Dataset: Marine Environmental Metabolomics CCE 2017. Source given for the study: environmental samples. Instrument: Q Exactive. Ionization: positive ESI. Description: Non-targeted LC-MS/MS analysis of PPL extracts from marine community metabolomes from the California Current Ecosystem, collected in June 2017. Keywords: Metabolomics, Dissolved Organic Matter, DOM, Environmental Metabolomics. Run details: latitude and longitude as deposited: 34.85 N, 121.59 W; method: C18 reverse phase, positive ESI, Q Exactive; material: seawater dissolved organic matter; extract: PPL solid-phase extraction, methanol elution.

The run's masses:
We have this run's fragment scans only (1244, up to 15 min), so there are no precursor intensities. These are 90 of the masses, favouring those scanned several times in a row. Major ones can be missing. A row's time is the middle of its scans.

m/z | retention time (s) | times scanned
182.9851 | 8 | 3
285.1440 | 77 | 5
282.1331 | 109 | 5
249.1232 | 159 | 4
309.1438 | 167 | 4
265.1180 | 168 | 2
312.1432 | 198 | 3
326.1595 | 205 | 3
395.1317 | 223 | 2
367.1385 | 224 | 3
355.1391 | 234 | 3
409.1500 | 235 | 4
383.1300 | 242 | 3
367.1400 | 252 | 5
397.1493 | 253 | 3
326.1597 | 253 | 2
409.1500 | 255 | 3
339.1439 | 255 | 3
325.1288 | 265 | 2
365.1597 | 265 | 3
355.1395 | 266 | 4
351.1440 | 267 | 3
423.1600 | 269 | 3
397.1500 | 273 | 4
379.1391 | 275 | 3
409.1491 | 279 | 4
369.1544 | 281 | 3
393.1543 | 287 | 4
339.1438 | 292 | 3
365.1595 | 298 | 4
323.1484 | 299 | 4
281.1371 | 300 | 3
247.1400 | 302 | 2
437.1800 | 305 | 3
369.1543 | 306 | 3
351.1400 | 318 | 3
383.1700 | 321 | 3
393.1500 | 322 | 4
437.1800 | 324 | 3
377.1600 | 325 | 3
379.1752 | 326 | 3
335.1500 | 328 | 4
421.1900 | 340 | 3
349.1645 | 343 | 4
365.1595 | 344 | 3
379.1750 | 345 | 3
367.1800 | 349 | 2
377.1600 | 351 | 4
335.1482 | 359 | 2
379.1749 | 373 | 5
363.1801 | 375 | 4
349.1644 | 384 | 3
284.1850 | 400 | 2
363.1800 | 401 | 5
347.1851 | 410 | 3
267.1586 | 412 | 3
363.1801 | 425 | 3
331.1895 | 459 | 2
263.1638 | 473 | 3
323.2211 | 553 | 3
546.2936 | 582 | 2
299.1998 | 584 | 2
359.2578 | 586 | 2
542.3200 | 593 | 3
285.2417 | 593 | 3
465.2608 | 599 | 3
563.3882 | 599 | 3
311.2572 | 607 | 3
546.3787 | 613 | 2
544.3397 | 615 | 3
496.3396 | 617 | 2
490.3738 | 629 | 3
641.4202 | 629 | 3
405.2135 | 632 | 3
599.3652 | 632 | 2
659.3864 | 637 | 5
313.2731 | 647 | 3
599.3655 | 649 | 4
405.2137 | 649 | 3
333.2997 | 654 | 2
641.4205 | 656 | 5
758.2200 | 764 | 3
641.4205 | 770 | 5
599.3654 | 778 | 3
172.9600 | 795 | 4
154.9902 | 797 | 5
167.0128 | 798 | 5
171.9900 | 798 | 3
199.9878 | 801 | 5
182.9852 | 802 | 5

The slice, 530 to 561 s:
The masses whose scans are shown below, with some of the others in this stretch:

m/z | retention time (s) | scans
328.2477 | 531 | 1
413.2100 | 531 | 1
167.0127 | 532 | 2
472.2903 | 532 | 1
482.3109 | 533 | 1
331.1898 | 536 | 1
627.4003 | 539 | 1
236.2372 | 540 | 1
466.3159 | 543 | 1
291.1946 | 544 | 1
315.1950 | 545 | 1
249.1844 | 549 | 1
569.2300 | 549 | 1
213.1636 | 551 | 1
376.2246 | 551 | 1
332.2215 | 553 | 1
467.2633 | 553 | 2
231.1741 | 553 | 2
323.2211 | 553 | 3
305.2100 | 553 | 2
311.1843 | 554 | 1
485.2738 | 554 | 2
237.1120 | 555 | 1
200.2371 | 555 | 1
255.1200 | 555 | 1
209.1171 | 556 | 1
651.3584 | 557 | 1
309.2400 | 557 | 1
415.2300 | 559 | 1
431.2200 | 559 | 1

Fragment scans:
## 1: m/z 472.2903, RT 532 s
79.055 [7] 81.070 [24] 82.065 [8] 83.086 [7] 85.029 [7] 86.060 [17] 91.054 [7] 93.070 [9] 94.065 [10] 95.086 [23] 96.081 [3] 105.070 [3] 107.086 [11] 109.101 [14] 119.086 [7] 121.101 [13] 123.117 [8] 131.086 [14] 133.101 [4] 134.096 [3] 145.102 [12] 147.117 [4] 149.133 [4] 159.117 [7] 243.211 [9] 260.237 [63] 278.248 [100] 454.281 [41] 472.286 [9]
Ion formula C24H42NO8+; adduct and structure open. Confidence 0.99.
Peaks: m/z 79.055 C6H7+; m/z 81.070 C6H9+; m/z 82.065 C5H8N+; m/z 83.086 C6H11+; m/z 85.029 C4H5O2+; m/z 86.060 C4H8NO+; m/z 91.054 C7H7+; m/z 93.070 C7H9+; m/z 94.065 C6H8N+; m/z 95.086 C7H11+; m/z 107.086 C8H11+; m/z 109.101 C8H13+; m/z 119.086 C9H11+; m/z 121.101 C9H13+; m/z 123.117 C9H15+; m/z 131.086 C10H11+; m/z 159.117 C12H15+; m/z 243.211 C18H27+; m/z 260.237 C18H30N+; m/z 278.248 C18H32NO+ (C6H10O7 lost); m/z 454.281 C24H40NO7+ (H2O lost); m/z 472.286 C24H42NO8+ (precursor)

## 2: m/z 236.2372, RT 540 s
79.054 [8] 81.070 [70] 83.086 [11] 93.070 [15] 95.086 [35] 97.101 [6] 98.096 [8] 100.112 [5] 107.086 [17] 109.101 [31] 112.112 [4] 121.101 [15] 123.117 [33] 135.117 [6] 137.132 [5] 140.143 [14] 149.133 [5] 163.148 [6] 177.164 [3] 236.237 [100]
Ion C16H30N+, likely [M+H]+ of C16H29N; structure open. Confidence 0.88.
Peaks: m/z 79.054 C6H7+ (C10H23N lost); m/z 81.070 C6H9+ (C10H21N lost); m/z 83.086 C6H11+ (C10H19N lost); m/z 93.070 C7H9+ (C9H21N lost); m/z 95.086 C7H11+ (C9H19N lost); m/z 97.101 C7H13+ (C9H17N lost); m/z 98.096 C6H12N+ (C10H18 lost); m/z 100.112 C6H14N+ (C10H16 lost); m/z 107.086 C8H11+ (C8H19N lost); m/z 109.101 C8H13+ (C8H17N lost); m/z 112.112 C7H14N+ (C9H16 lost); m/z 121.101 C9H13+ (C7H17N lost); m/z 123.117 C9H15+ (C7H15N lost); m/z 135.117 C10H15+ (C6H15N lost); m/z 137.132 C10H17+ (C6H13N lost); m/z 140.143 C9H18N+ (C7H12 lost); m/z 149.133 C11H17+ (C5H13N lost); m/z 163.148 C12H19+ (C4H11N lost); m/z 236.237 C16H30N+ (precursor)

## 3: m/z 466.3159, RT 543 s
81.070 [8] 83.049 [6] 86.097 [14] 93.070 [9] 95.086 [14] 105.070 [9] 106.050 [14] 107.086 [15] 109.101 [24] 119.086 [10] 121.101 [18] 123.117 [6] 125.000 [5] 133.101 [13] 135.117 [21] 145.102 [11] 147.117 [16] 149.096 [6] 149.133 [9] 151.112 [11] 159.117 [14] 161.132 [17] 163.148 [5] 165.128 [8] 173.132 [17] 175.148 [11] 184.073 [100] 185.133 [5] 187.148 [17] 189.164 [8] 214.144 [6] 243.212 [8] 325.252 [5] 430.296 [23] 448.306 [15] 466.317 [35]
Level 4: C26H44NO6+.
Peaks: m/z 81.070 C6H9+; m/z 83.049 C5H7O+; m/z 86.097 C5H12N+; m/z 93.070 C7H9+; m/z 95.086 C7H11+; m/z 105.070 C8H9+; m/z 106.050 C3H8NO3+; m/z 107.086 C8H11+; m/z 109.101 C8H13+; m/z 119.086 C9H11+; m/z 121.101 C9H13+; m/z 123.117 C9H15+; m/z 135.117 C10H15+; m/z 147.117 C11H15+; m/z 149.096 C10H13O+; m/z 149.133 C11H17+; m/z 151.112 C10H15O+; m/z 159.117 C12H15+; m/z 161.132 C12H17+; m/z 163.148 C12H19+; m/z 165.128 C11H17O+; m/z 173.132 C13H17+; m/z 175.148 C13H19+; m/z 185.133 C14H17+; m/z 187.148 C14H19+; m/z 189.164 C14H21+; m/z 214.144 C11H20NO3+; m/z 325.252 C23H33O+; m/z 430.296 C26H40NO4+ (2 H2O lost); m/z 448.306 C26H42NO5+ (H2O lost); m/z 466.317 C26H44NO6+ (precursor)

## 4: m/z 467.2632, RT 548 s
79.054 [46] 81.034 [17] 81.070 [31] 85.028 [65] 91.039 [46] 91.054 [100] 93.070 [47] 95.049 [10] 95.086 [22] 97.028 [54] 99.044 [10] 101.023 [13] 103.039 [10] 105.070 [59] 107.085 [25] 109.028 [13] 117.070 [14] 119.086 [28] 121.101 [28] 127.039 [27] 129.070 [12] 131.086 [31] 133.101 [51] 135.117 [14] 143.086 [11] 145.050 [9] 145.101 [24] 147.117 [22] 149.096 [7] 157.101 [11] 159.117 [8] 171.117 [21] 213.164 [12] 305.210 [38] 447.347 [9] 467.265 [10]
Likely the lipid MGMG 16:4 (C25H40O9, [M+H-H2O]+). Confidence 0.78.
Peaks: m/z 79.054 C6H7+; m/z 81.034 C5H5O+; m/z 81.070 C6H9+; m/z 85.028 C4H5O2+; m/z 91.039 C3H7O3+; m/z 91.054 C7H7+; m/z 93.070 C7H9+; m/z 95.049 C6H7O+; m/z 95.086 C7H11+; m/z 97.028 C5H5O2+; m/z 99.044 C5H7O2+; m/z 101.023 C4H5O3+; m/z 103.039 C4H7O3+; m/z 105.070 C8H9+; m/z 107.085 C8H11+; m/z 109.028 C6H5O2+; m/z 117.070 C9H9+; m/z 119.086 C9H11+; m/z 121.101 C9H13+; m/z 127.039 C6H7O3+; m/z 129.070 C10H9+; m/z 131.086 C10H11+; m/z 135.117 C10H15+; m/z 143.086 C11H11+; m/z 145.050 C6H9O4+; m/z 147.117 C11H15+; m/z 149.096 C10H13O+; m/z 157.101 C12H13+; m/z 159.117 C12H15+; m/z 171.117 C13H15+; m/z 213.164 C16H21+; m/z 305.210 C19H29O3+ (C6H10O5 lost); m/z 467.265 C25H39O8+ (precursor)

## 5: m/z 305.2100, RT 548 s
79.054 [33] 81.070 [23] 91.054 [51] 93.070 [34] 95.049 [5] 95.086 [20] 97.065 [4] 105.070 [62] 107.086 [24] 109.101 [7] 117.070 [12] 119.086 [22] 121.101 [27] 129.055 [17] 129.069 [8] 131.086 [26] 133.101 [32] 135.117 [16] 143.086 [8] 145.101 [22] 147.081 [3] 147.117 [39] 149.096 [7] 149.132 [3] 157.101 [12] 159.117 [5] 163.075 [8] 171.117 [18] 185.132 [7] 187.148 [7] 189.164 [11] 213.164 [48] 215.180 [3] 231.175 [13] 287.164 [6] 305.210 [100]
A weak lead: MG 16:4, C19H30O4, [M+H-H2O]+. Confidence 0.64.
Peaks: m/z 79.054 C6H7+; m/z 81.070 C6H9+; m/z 91.054 C7H7+; m/z 93.070 C7H9+; m/z 95.049 C6H7O+; m/z 95.086 C7H11+; m/z 97.065 C6H9O+; m/z 105.070 C8H9+; m/z 107.086 C8H11+ (C11H18O3 lost); m/z 109.101 C8H13+ (C11H16O3 lost); m/z 117.070 C9H9+ (C10H20O3 lost); m/z 119.086 C9H11+ (C10H18O3 lost); m/z 121.101 C9H13+ (C10H16O3 lost); m/z 129.055 C6H9O3+ (C13H20 lost); m/z 129.069 C10H9+ (C9H20O3 lost); m/z 131.086 C10H11+ (C9H18O3 lost); m/z 135.117 C10H15+ (C9H14O3 lost); m/z 143.086 C11H11+ (C8H18O3 lost); m/z 147.081 C10H11O+ (C9H18O2 lost); m/z 147.117 C11H15+ (C8H14O3 lost); m/z 149.096 C10H13O+ (C9H16O2 lost); m/z 149.132 C11H17+ (C8H12O3 lost); m/z 157.101 C12H13+ (C7H16O3 lost); m/z 159.117 C12H15+ (C7H14O3 lost); m/z 163.075 C10H11O2+ (C9H18O lost); m/z 171.117 C13H15+ (C6H14O3 lost); m/z 185.132 C14H17+ (C5H12O3 lost); m/z 187.148 C14H19+ (C5H10O3 lost); m/z 189.164 C14H21+ (C5H8O3 lost); m/z 213.164 C16H21+ (C3H8O3 lost); m/z 215.180 C16H23+ (C3H6O3 lost); m/z 231.175 C16H23O+ (C3H6O2 lost); m/z 305.210 C19H29O3+ (precursor)

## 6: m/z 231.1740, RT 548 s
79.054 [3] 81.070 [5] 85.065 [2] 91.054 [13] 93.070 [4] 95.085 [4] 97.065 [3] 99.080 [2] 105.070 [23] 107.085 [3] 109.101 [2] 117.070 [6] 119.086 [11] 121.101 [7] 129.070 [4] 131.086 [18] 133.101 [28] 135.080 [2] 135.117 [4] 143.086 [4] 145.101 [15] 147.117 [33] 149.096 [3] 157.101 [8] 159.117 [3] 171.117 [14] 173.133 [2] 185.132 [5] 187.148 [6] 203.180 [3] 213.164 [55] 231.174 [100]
Level 3: related to the [M+H-2H2O]+ ion of 5-hydroxyculmorin, CC1(C)C(O)CCC2(C)C3C(O)CC2(C)C(O)C31, with +C (+12.0000 Da). Ion formula C16H23O+. Treat the relationship as a lead only.
Peaks: m/z 79.054 C6H7+ (C10H16O lost); m/z 81.070 C6H9+ (C10H14O lost); m/z 85.065 C5H9O+ (C11H14 lost); m/z 91.054 C7H7+ (C9H16O lost); m/z 93.070 C7H9+ (C9H14O lost); m/z 95.085 C7H11+ (C9H12O lost); m/z 97.065 C6H9O+ (C10H14 lost); m/z 99.080 C6H11O+ (C10H12 lost); m/z 105.070 C8H9+ (C8H14O lost); m/z 107.085 C8H11+ (C8H12O lost); m/z 109.101 C8H13+ (C8H10O lost); m/z 117.070 C9H9+ (C7H14O lost); m/z 119.086 C9H11+ (C7H12O lost); m/z 121.101 C9H13+ (C7H10O lost); m/z 129.070 C10H9+ (C6H14O lost); m/z 131.086 C10H11+ (C6H12O lost); m/z 135.080 C9H11O+ (C7H12 lost); m/z 135.117 C10H15+ (C6H8O lost); m/z 143.086 C11H11+ (C5H12O lost); m/z 147.117 C11H15+ (C5H8O lost); m/z 149.096 C10H13O+ (C6H10 lost); m/z 157.101 C12H13+ (C4H10O lost); m/z 159.117 C12H15+ (C4H8O lost); m/z 171.117 C13H15+ (C3H8O lost); m/z 173.133 C13H17+ (C3H6O lost); m/z 185.132 C14H17+ (C2H6O lost); m/z 187.148 C14H19+ (C2H4O lost); m/z 203.180 C15H23+ (CO lost); m/z 213.164 C16H21+ (H2O lost); m/z 231.174 C16H23O+ (precursor)

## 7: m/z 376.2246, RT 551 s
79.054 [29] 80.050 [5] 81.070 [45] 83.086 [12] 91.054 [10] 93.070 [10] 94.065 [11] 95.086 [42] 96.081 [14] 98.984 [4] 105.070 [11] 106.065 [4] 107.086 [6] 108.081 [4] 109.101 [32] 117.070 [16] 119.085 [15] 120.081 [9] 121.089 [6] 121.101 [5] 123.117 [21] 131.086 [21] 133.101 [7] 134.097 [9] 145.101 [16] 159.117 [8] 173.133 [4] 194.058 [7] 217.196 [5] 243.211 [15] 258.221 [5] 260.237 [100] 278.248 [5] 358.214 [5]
Ion formula probably C18H35NO5P+. Confidence 0.75.
Peaks: m/z 79.054 C6H7+; m/z 80.050 C5H6N+; m/z 81.070 C6H9+; m/z 83.086 C6H11+; m/z 91.054 C7H7+; m/z 93.070 C7H9+; m/z 94.065 C6H8N+; m/z 95.086 C7H11+; m/z 96.081 C6H10N+; m/z 105.070 C8H9+; m/z 106.065 C7H8N+; m/z 107.086 C8H11+; m/z 109.101 C8H13+; m/z 117.070 C9H9+; m/z 119.085 C9H11+; m/z 120.081 C8H10N+; m/z 121.101 C9H13+; m/z 123.117 C9H15+; m/z 131.086 C10H11+; m/z 134.097 C9H12N+; m/z 159.117 C12H15+; m/z 173.133 C13H17+; m/z 194.058 C6H13NO4P+ (C12H22O lost); m/z 217.196 C16H25+; m/z 278.248 C18H32NO+ (H3PO4 lost); m/z 358.214 C18H33NO4P+ (H2O lost)

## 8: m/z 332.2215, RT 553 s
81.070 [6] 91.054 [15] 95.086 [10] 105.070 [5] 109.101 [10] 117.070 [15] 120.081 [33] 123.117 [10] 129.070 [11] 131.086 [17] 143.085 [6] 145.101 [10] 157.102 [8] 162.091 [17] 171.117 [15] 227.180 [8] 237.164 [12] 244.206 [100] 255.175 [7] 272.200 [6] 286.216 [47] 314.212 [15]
Ion formula C20H30NO3+; adduct and structure open. Confidence 1.00.
Peaks: m/z 81.070 C6H9+; m/z 91.054 C7H7+; m/z 95.086 C7H11+; m/z 105.070 C8H9+; m/z 109.101 C8H13+; m/z 117.070 C9H9+; m/z 120.081 C8H10N+; m/z 123.117 C9H15+; m/z 129.070 C10H9+; m/z 131.086 C10H11+; m/z 143.085 C11H11+ (C9H19NO3 lost); m/z 157.102 C12H13+ (C8H17NO3 lost); m/z 162.091 C10H12NO+ (C10H18O2 lost); m/z 171.117 C13H15+ (C7H15NO3 lost); m/z 227.180 C17H23+ (C3H7NO3 lost); m/z 237.164 C18H21+; m/z 244.206 C17H26N+ (C3H4O3 lost); m/z 255.175 C18H23O+ (C2H7NO2 lost); m/z 272.200 C18H26NO+ (C2H4O2 lost); m/z 286.216 C19H28NO+ (CH2O2 lost); m/z 314.212 C20H28NO2+ (H2O lost)

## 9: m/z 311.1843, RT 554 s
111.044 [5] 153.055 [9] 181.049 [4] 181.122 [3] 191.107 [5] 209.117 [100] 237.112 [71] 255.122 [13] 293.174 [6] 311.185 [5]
Ion C17H27O5+, likely [M+H]+ of C17H26O5; structure open. Confidence 0.83.
Peaks: m/z 111.044 C6H7O2+; m/z 153.055 C8H9O3+ (C9H18O2 lost); m/z 181.049 C9H9O4+ (C8H18O lost); m/z 191.107 C12H15O2+ (C5H12O3 lost); m/z 209.117 C12H17O3+ (C5H10O2 lost); m/z 237.112 C13H17O4+ (C4H10O lost); m/z 255.122 C13H19O5+ (C4H8 lost); m/z 293.174 C17H25O4+ (H2O lost); m/z 311.185 C17H27O5+ (precursor)

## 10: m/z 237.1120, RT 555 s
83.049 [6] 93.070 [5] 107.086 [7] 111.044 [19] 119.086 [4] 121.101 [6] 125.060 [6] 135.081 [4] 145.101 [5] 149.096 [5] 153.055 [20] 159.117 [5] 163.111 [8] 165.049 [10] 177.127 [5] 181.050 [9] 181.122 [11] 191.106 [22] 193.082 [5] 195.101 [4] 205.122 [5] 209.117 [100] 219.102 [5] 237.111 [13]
Ion formula C13H17O4+; adduct and structure open. Confidence 0.99.
Peaks: m/z 83.049 C5H7O+ (C8H10O3 lost); m/z 93.070 C7H9+ (C6H8O4 lost); m/z 107.086 C8H11+ (C5H6O4 lost); m/z 111.044 C6H7O2+ (C7H10O2 lost); m/z 119.086 C9H11+ (C4H6O4 lost); m/z 121.101 C9H13+ (C4H4O4 lost); m/z 125.060 C7H9O2+ (C6H8O2 lost); m/z 149.096 C10H13O+ (C3H4O3 lost); m/z 153.055 C8H9O3+ (C5H8O lost); m/z 159.117 C12H15+ (CH2O4 lost); m/z 163.111 C11H15O+ (C2H2O3 lost); m/z 181.050 C9H9O4+ (C4H8 lost); m/z 181.122 C11H17O2+ (C2O2 lost); m/z 191.106 C12H15O2+ (CH2O2 lost); m/z 195.101 C11H15O3+ (C2H2O lost); m/z 209.117 C12H17O3+ (CO lost); m/z 219.102 C13H15O3+ (H2O lost); m/z 237.111 C13H17O4+ (precursor)

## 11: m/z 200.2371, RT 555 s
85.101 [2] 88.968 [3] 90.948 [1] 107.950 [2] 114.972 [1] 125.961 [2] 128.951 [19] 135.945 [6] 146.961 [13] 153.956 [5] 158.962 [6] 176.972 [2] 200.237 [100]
Ion formula probably C13H30N+. This spectrum alone may not be enough to confirm it.

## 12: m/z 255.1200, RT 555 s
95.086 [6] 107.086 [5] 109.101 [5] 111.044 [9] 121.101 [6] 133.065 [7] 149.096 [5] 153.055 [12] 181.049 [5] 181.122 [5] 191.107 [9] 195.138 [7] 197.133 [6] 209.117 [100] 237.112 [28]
Small ions: 95.086 C7H11+. No confident formula. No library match.

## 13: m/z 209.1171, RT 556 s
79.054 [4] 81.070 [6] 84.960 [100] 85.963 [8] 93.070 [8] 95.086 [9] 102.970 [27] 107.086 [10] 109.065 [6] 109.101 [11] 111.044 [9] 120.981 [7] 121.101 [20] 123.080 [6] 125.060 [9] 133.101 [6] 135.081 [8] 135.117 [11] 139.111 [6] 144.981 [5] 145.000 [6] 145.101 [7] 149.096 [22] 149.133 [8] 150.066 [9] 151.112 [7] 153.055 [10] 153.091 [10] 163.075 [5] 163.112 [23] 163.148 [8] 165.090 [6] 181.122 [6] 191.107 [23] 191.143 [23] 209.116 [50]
Ion formula C12H17O3+; adduct and structure open.

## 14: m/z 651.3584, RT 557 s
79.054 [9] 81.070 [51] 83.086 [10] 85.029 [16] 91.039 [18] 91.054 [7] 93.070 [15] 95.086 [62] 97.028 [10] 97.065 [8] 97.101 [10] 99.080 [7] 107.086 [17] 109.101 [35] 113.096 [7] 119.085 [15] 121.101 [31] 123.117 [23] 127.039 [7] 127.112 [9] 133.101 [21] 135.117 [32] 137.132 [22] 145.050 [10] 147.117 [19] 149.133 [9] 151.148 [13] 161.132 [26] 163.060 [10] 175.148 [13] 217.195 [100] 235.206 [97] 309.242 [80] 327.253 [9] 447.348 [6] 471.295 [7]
Ion formula probably C31H55O14+.
Peaks: m/z 79.054 C6H7+; m/z 81.070 C6H9+; m/z 83.086 C6H11+; m/z 85.029 C4H5O2+; m/z 91.039 C3H7O3+; m/z 91.054 C7H7+; m/z 93.070 C7H9+; m/z 95.086 C7H11+; m/z 97.028 C5H5O2+; m/z 97.065 C6H9O+; m/z 97.101 C7H13+; m/z 99.080 C6H11O+; m/z 107.086 C8H11+; m/z 109.101 C8H13+; m/z 113.096 C7H13O+; m/z 119.085 C9H11+; m/z 121.101 C9H13+; m/z 123.117 C9H15+; m/z 127.039 C6H7O3+; m/z 127.112 C8H15O+; m/z 135.117 C10H15+; m/z 137.132 C10H17+; m/z 145.050 C6H9O4+; m/z 147.117 C11H15+; m/z 149.133 C11H17+; m/z 151.148 C11H19+; m/z 161.132 C12H17+; m/z 163.060 C6H11O5+; m/z 175.148 C13H19+; m/z 217.195 C16H25+; m/z 235.206 C16H27O+; m/z 309.242 C19H33O3+; m/z 327.253 C19H35O4+; m/z 447.348 C28H47O4+; m/z 471.295 C25H43O8+ (C6H12O6 lost)

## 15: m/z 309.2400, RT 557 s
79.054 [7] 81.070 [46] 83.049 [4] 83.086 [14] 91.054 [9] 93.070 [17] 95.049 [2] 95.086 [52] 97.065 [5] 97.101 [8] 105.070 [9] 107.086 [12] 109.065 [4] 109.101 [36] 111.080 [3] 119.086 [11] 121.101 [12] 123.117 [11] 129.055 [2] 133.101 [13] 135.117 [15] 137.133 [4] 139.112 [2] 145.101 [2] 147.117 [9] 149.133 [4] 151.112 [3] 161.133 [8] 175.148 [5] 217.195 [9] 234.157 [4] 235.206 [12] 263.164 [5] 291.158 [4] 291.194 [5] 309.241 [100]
Small ions: 109.101 C8H13+, 109.065 C7H9O+, 107.086 C8H11+, 105.070 C8H9+, 97.101 C7H13+, 97.065 C6H9O+, 95.086 C7H11+, 93.070 C7H9+, 91.054 C7H7+, 83.086 C6H11+, 83.049 C5H7O+, 81.070 C6H9+, 79.054 C6H7+. Candidate ion formulas, none certain: C17H34NaO3+, score 0.08. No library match.

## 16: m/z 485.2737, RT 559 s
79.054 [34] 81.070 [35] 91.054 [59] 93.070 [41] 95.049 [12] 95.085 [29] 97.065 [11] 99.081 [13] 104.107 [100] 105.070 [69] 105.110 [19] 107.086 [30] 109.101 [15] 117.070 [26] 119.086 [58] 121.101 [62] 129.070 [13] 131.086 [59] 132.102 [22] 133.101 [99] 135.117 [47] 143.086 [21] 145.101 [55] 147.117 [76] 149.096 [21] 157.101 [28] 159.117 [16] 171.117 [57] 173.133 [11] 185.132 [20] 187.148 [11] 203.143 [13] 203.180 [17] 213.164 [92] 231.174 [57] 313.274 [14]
Comes out with scan 4, and the two masses fit one molecule, C25H40O9, as [M+H-H2O]+ there and [M+H]+ here. The ion is then C25H41O9+.
Peaks: m/z 79.054 C6H7+; m/z 81.070 C6H9+; m/z 91.054 C7H7+; m/z 93.070 C7H9+; m/z 95.049 C6H7O+; m/z 95.085 C7H11+; m/z 97.065 C6H9O+; m/z 99.081 C6H11O+; m/z 105.070 C8H9+; m/z 107.086 C8H11+; m/z 109.101 C8H13+; m/z 117.070 C9H9+; m/z 119.086 C9H11+; m/z 121.101 C9H13+; m/z 129.070 C10H9+; m/z 131.086 C10H11+; m/z 135.117 C10H15+; m/z 143.086 C11H11+; m/z 147.117 C11H15+; m/z 149.096 C10H13O+; m/z 157.101 C12H13+; m/z 159.117 C12H15+; m/z 171.117 C13H15+; m/z 173.133 C13H17+; m/z 185.132 C14H17+; m/z 187.148 C14H19+; m/z 203.143 C14H19O+; m/z 203.180 C15H23+; m/z 213.164 C16H21+; m/z 231.174 C16H23O+; m/z 313.274 C19H37O3+ (C6H4O6 lost)

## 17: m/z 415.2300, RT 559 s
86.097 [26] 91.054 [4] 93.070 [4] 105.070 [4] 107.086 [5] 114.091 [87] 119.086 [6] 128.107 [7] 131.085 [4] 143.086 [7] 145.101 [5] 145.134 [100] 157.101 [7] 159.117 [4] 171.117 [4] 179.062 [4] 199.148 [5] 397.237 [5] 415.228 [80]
Small ions: 157.101 C12H13+, 145.134 C7H17N2O+, 143.086 C11H11+, 128.107 C7H14NO+, 119.086 C9H11+, 114.091 C6H12NO+, 107.086 C8H11+, 86.097 C5H12N+. Candidate ion formulas, none certain: C17H31N6O6+, score 0.28. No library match.

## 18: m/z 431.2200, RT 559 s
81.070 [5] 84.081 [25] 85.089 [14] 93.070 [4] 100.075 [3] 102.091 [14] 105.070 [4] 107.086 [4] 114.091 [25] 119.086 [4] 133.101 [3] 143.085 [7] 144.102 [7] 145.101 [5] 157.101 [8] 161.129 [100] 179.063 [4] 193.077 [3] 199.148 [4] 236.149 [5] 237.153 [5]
Small ions: 161.129 C7H17N2O2+, 157.101 C12H13+, 144.102 C7H14NO2+, 143.085 C11H11+, 114.091 C6H12NO+, 102.091 C5H12NO+, 84.081 C5H10N+. Candidate ion formulas, none certain: C20H35N2O6S+, score 0.10. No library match.

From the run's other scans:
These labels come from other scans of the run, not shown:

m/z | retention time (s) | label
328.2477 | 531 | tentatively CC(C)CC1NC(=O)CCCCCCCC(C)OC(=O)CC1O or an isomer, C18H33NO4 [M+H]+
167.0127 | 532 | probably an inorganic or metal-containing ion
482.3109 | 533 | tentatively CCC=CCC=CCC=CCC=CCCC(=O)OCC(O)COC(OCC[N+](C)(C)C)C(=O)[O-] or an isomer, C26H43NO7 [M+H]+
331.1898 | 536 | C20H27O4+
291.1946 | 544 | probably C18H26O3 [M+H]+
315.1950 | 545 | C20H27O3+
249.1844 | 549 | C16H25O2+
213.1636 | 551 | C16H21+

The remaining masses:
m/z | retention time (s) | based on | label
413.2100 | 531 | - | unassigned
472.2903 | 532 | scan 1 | C24H42NO8+
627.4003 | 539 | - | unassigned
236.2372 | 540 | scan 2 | probably C16H29N [M+H]+
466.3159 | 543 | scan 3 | C26H44NO6+
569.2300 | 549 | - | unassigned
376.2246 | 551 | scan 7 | tentatively C18H35NO5P+
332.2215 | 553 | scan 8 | C20H30NO3+
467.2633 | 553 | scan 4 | likely MGMG 16:4, C25H40O9 [M+H-H2O]+
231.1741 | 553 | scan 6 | C16H23O+
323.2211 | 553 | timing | probably [M+H]+ of the molecule that gives 305.2100 (tentatively MG 16:4)
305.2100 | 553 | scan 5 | tentatively MG 16:4, C19H30O4 [M+H-H2O]+
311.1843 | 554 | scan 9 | probably C17H26O5 [M+H]+
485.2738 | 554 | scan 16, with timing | probably [M+H]+ of the molecule that gives 467.2633 (likely MGMG 16:4)
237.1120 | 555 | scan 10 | C13H17O4+
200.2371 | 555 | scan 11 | tentatively C13H30N+
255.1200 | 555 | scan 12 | unassigned
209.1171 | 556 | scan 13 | probably C12H17O3+
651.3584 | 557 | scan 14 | tentatively C31H55O14+
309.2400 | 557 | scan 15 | unassigned
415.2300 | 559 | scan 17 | unassigned
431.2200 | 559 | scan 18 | unassigned

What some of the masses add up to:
- At 553 s, 2 masses probably come from one molecule, likely MGMG 16:4 (C25H40O9): 467.2633 [M+H-H2O]+ and 485.2738 [M+H]+.
- At 553 s, 2 masses probably come from one molecule, tentatively MG 16:4 (C19H30O4): 305.2100 [M+H-H2O]+ and 323.2211 [M+H]+.